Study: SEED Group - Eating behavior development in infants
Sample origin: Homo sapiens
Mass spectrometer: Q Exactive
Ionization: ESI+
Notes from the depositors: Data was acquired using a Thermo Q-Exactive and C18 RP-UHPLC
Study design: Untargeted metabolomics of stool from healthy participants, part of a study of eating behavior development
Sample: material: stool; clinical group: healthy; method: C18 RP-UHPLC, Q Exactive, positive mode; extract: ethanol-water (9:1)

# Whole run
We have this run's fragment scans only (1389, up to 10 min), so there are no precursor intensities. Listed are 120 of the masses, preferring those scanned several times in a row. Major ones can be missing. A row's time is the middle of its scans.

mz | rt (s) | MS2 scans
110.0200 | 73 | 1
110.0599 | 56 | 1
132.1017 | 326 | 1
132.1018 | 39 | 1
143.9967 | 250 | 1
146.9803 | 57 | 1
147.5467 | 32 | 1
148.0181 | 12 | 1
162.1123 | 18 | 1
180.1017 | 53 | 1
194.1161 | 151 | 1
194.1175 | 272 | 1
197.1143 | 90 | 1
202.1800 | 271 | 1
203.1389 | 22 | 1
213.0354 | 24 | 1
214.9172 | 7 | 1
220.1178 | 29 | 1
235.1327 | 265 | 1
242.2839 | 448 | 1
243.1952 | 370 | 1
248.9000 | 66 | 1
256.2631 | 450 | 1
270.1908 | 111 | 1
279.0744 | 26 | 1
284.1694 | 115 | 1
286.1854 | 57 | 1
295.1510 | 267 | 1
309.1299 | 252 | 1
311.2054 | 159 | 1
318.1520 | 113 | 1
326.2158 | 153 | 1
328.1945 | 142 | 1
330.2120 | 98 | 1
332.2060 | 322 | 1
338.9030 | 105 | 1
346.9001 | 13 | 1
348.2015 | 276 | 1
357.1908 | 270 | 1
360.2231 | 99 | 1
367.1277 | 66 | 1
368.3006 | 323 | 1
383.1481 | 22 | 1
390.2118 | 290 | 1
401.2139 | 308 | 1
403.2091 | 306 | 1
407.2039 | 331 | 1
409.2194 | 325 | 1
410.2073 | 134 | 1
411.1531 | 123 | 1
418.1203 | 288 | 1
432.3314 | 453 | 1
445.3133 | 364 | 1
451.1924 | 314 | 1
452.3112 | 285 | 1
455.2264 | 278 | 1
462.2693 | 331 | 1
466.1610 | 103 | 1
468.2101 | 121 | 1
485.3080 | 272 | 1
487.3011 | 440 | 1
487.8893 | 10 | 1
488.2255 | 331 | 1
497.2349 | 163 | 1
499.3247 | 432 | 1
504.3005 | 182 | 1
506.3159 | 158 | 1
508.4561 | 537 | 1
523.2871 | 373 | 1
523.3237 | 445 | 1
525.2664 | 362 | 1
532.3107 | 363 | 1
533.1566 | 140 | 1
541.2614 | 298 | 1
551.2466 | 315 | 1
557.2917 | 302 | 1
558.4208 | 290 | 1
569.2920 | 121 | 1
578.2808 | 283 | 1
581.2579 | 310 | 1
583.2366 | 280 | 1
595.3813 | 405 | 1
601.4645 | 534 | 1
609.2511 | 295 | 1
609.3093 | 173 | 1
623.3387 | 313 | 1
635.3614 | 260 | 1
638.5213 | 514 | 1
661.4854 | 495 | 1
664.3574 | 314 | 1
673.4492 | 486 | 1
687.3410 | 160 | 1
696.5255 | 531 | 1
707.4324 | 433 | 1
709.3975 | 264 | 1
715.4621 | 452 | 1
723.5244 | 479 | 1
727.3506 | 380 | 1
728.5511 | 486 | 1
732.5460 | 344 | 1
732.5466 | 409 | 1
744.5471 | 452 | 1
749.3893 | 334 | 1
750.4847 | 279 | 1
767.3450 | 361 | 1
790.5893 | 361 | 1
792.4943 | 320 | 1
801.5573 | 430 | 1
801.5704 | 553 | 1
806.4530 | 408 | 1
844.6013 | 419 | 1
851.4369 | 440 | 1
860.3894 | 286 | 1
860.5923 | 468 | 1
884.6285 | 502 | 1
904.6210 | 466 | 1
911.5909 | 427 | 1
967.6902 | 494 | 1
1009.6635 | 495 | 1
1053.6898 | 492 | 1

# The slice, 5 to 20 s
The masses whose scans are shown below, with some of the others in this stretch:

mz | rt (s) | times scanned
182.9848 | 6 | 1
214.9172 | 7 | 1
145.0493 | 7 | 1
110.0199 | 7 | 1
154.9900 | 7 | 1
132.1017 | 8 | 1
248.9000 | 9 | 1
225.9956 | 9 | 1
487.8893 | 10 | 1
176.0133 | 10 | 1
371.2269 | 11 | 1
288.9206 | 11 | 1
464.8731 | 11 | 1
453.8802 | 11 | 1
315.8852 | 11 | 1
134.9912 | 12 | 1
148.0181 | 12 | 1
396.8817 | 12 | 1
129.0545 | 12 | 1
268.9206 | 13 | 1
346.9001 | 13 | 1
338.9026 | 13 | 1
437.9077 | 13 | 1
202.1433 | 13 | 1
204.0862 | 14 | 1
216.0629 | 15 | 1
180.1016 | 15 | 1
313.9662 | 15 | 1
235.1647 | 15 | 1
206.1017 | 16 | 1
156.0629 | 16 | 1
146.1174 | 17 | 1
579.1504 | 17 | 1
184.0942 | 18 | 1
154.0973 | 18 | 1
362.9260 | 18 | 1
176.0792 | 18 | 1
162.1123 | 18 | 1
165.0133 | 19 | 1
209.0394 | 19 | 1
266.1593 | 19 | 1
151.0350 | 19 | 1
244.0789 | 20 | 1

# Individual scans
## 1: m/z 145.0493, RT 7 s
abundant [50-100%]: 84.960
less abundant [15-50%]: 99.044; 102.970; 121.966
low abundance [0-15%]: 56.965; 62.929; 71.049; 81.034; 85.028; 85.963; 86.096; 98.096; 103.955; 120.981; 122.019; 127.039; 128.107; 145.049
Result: Tentative composition C6H9O4+. Much of the strong signal is not assigned to this ion.

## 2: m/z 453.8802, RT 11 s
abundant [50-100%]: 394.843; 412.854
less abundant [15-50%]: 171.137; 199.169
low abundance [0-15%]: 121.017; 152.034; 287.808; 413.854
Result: Reads as inorganic or metal-containing ion.

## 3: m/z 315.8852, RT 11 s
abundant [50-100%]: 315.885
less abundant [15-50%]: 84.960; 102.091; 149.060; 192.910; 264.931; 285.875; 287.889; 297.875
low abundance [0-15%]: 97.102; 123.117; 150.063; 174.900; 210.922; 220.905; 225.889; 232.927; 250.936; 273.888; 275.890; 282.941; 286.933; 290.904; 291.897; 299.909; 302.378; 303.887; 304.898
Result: Reads as inorganic or metal-containing ion.

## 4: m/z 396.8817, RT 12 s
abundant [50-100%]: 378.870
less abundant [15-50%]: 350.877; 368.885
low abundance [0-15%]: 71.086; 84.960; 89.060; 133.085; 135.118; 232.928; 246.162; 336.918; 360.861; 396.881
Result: Reads as inorganic or metal-containing ion.

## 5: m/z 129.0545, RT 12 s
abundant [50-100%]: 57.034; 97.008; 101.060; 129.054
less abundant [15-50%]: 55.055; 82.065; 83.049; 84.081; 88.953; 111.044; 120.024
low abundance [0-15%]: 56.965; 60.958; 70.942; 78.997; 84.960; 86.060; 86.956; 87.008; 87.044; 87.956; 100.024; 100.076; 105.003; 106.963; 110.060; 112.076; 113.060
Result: Mass differences fit H2O to 111.044, CO to 101.060, CH2O2 to 83.049, C2H2O3 to 55.055. By mass alone: 111.044 C6H7O2+, 101.060 C5H9O2+, 87.044 C4H7O2+, 83.049 C5H7O+, 57.034 C3H5O+, 55.055 C4H7+.

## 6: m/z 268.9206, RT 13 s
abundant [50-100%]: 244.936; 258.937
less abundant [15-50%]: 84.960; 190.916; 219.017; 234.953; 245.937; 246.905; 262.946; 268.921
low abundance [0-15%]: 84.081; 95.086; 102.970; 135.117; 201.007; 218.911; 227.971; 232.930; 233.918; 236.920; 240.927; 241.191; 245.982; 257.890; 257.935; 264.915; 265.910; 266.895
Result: Reads as inorganic or metal-containing ion.

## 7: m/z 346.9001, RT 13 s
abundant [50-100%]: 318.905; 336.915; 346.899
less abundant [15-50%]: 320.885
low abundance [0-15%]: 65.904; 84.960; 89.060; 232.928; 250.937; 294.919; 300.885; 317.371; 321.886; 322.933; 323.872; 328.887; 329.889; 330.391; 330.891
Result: Reads as inorganic or metal-containing ion.

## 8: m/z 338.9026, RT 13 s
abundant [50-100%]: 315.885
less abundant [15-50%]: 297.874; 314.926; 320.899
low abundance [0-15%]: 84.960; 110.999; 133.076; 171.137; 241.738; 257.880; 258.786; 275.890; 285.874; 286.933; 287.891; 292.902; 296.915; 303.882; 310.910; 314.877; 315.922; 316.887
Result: Reads as inorganic or metal-containing ion.

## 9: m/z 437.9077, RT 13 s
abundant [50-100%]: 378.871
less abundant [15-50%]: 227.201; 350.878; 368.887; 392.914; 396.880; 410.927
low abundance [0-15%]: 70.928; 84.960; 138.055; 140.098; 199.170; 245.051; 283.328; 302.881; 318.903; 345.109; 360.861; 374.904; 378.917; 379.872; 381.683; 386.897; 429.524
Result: Reads as inorganic or metal-containing ion.

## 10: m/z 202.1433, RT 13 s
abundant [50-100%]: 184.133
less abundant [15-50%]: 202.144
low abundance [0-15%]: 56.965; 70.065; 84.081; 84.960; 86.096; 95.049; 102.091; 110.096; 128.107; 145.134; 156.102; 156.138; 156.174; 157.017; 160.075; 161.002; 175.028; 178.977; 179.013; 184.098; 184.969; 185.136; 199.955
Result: Tentative composition C10H20NO3+.
Assigned peaks: 84.081: C5H10N+; 86.096: C5H12N+; 95.049: C6H7O+; 110.096: C7H12N+; 156.138: C9H18NO+; 184.133: C10H18NO2+; 202.144: C10H20NO3+ precursor

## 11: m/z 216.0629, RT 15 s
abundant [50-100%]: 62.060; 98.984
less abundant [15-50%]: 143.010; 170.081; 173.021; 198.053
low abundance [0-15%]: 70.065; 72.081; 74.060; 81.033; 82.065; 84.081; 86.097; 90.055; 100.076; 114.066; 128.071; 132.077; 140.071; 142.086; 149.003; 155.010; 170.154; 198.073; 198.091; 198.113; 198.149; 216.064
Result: [M+H]+ of C5H14NO6P, probably glycerol-3-phosphoethanolamine, NCCOP(=O)(O)OCC(O)CO. Likely class: Glycerophospholipids.
Assigned peaks: 62.060: C2H8NO+; 74.060: C3H8NO+; 81.033: C5H5O+; 84.081: C5H10N+; 86.097: C5H12N+; 90.055: C3H8NO2+; 98.984: H4O4P+; 143.010: C2H8O5P+; 155.010: C3H8O5P+; 173.021: C3H10O6P+; 198.053: C5H13NO5P+; 216.064: C5H15NO6P+ precursor
Ranked candidates for C5H14NO6P [M+H]+: glycerol-3-phosphoethanolamine, NCCOP(=O)(O)OCC(O)CO, p=0.79; something else, p=0.21

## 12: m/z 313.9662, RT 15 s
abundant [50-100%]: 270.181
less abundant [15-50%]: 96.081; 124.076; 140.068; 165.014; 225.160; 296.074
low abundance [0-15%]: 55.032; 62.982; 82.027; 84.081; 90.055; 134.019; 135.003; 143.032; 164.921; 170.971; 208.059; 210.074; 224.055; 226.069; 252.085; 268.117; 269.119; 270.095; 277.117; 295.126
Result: By mass alone: 96.081 C6H10N+, 84.081 C5H10N+.

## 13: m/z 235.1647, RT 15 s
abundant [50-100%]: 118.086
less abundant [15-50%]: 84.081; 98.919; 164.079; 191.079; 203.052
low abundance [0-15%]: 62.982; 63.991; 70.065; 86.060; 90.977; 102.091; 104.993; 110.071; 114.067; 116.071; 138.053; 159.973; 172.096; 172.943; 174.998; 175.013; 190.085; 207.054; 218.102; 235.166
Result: Tentative composition C10H23N2O4+.
Assigned peaks: 70.065: C4H8N+; 84.081: C5H10N+; 116.071: C5H10NO2+; 118.086: C5H12NO2+; 172.096: C8H14NO3+; 235.166: C10H23N2O4+ precursor

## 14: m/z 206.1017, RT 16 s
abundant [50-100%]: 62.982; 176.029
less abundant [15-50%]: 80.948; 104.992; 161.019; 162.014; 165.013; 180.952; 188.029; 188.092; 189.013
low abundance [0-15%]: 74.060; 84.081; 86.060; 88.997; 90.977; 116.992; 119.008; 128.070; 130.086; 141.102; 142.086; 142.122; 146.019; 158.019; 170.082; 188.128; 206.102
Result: Composition C8H16NO5+; not identified further. This scan alone may not settle the call. Much of the strong signal is not assigned to this ion.

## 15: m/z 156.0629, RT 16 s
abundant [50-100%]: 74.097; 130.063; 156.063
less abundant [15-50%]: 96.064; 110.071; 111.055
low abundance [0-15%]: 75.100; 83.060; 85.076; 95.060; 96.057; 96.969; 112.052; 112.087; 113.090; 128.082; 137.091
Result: Composition C5H11NNaO3+; not identified further. This ion alone may not settle the call.

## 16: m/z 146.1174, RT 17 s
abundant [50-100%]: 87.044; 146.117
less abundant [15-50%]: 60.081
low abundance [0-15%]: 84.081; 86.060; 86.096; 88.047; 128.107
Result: Composition C7H16NO2+; not identified further.
Assigned peaks: 60.081: C3H10N+; 84.081: C5H10N+; 86.060: C4H8NO+; 86.096: C5H12N+; 87.044: C4H7O2+; 128.107: C7H14NO+; 146.117: C7H16NO2+ precursor

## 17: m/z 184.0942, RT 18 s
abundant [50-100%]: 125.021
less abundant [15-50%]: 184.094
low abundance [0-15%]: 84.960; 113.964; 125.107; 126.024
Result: Tentative composition C7H15NNaO3+.
Assigned peaks: 125.021: C4H6NaO3+; 184.094: C7H15NNaO3+ precursor

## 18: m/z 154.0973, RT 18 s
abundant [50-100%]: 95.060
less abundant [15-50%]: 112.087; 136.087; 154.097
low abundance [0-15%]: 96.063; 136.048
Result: [M+H]+ of C7H11N3O, probably N-Acetylhistamine, CC(=O)NCCc1c[nH]cn1.
Assigned peaks: 95.060: C5H7N2+ from *CCc1c[nH]cn1; 112.087: C5H10N3+; 136.087: C7H10N3+; 154.097: C7H12N3O+ precursor
Ranked candidates for C7H11N3O [M+H]+: N-Acetylhistamine, CC(=O)NCCc1c[nH]cn1, p=0.88; something else, p=0.12

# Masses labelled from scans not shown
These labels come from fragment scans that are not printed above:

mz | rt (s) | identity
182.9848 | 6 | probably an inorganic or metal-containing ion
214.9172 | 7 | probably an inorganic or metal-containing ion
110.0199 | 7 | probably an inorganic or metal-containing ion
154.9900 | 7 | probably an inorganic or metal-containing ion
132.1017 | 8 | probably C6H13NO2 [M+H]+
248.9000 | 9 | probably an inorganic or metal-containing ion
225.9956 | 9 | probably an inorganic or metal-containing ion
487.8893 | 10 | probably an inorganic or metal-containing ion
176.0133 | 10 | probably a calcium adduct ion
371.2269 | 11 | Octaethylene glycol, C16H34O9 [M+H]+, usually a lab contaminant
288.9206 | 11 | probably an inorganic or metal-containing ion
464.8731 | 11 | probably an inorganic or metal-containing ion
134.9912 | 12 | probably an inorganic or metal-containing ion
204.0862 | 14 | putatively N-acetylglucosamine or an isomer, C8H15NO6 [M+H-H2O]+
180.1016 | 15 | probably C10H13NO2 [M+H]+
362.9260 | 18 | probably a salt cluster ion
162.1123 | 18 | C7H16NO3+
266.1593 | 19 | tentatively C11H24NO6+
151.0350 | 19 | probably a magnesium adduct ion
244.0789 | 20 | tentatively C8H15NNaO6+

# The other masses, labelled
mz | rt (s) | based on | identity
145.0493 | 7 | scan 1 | tentatively C6H9O4+ (the spectrum may be mixed)
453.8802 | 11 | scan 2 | probably an inorganic or metal-containing ion
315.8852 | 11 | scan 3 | probably an inorganic or metal-containing ion
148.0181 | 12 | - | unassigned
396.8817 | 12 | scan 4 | probably an inorganic or metal-containing ion
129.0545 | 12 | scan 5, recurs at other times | unassigned (perhaps background, or a peak's tail)
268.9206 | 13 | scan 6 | probably an inorganic or metal-containing ion
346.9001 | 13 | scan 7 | probably an inorganic or metal-containing ion
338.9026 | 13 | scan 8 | probably an inorganic or metal-containing ion
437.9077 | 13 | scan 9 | probably an inorganic or metal-containing ion
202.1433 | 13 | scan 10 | tentatively C10H20NO3+
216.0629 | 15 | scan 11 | likely glycerol-3-phosphoethanolamine, C5H14NO6P [M+H]+
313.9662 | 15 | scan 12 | unassigned
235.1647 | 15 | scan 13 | tentatively C10H23N2O4+
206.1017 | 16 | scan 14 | probably C8H16NO5+ (the spectrum may be mixed)
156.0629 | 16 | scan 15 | probably C5H11NNaO3+
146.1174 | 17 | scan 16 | C7H16NO2+
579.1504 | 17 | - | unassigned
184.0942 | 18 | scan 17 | tentatively C7H15NNaO3+
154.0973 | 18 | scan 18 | likely N-Acetylhistamine, C7H11N3O [M+H]+
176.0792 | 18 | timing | probably [M+Na]+ of the molecule that gives 154.0973 (likely N-Acetylhistamine)
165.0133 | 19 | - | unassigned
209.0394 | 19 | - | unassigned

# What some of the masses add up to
- At 18 s, 2 masses probably come from one molecule, likely N-Acetylhistamine (C7H11N3O): 154.0973 [M+H]+ and 176.0792 [M+Na]+.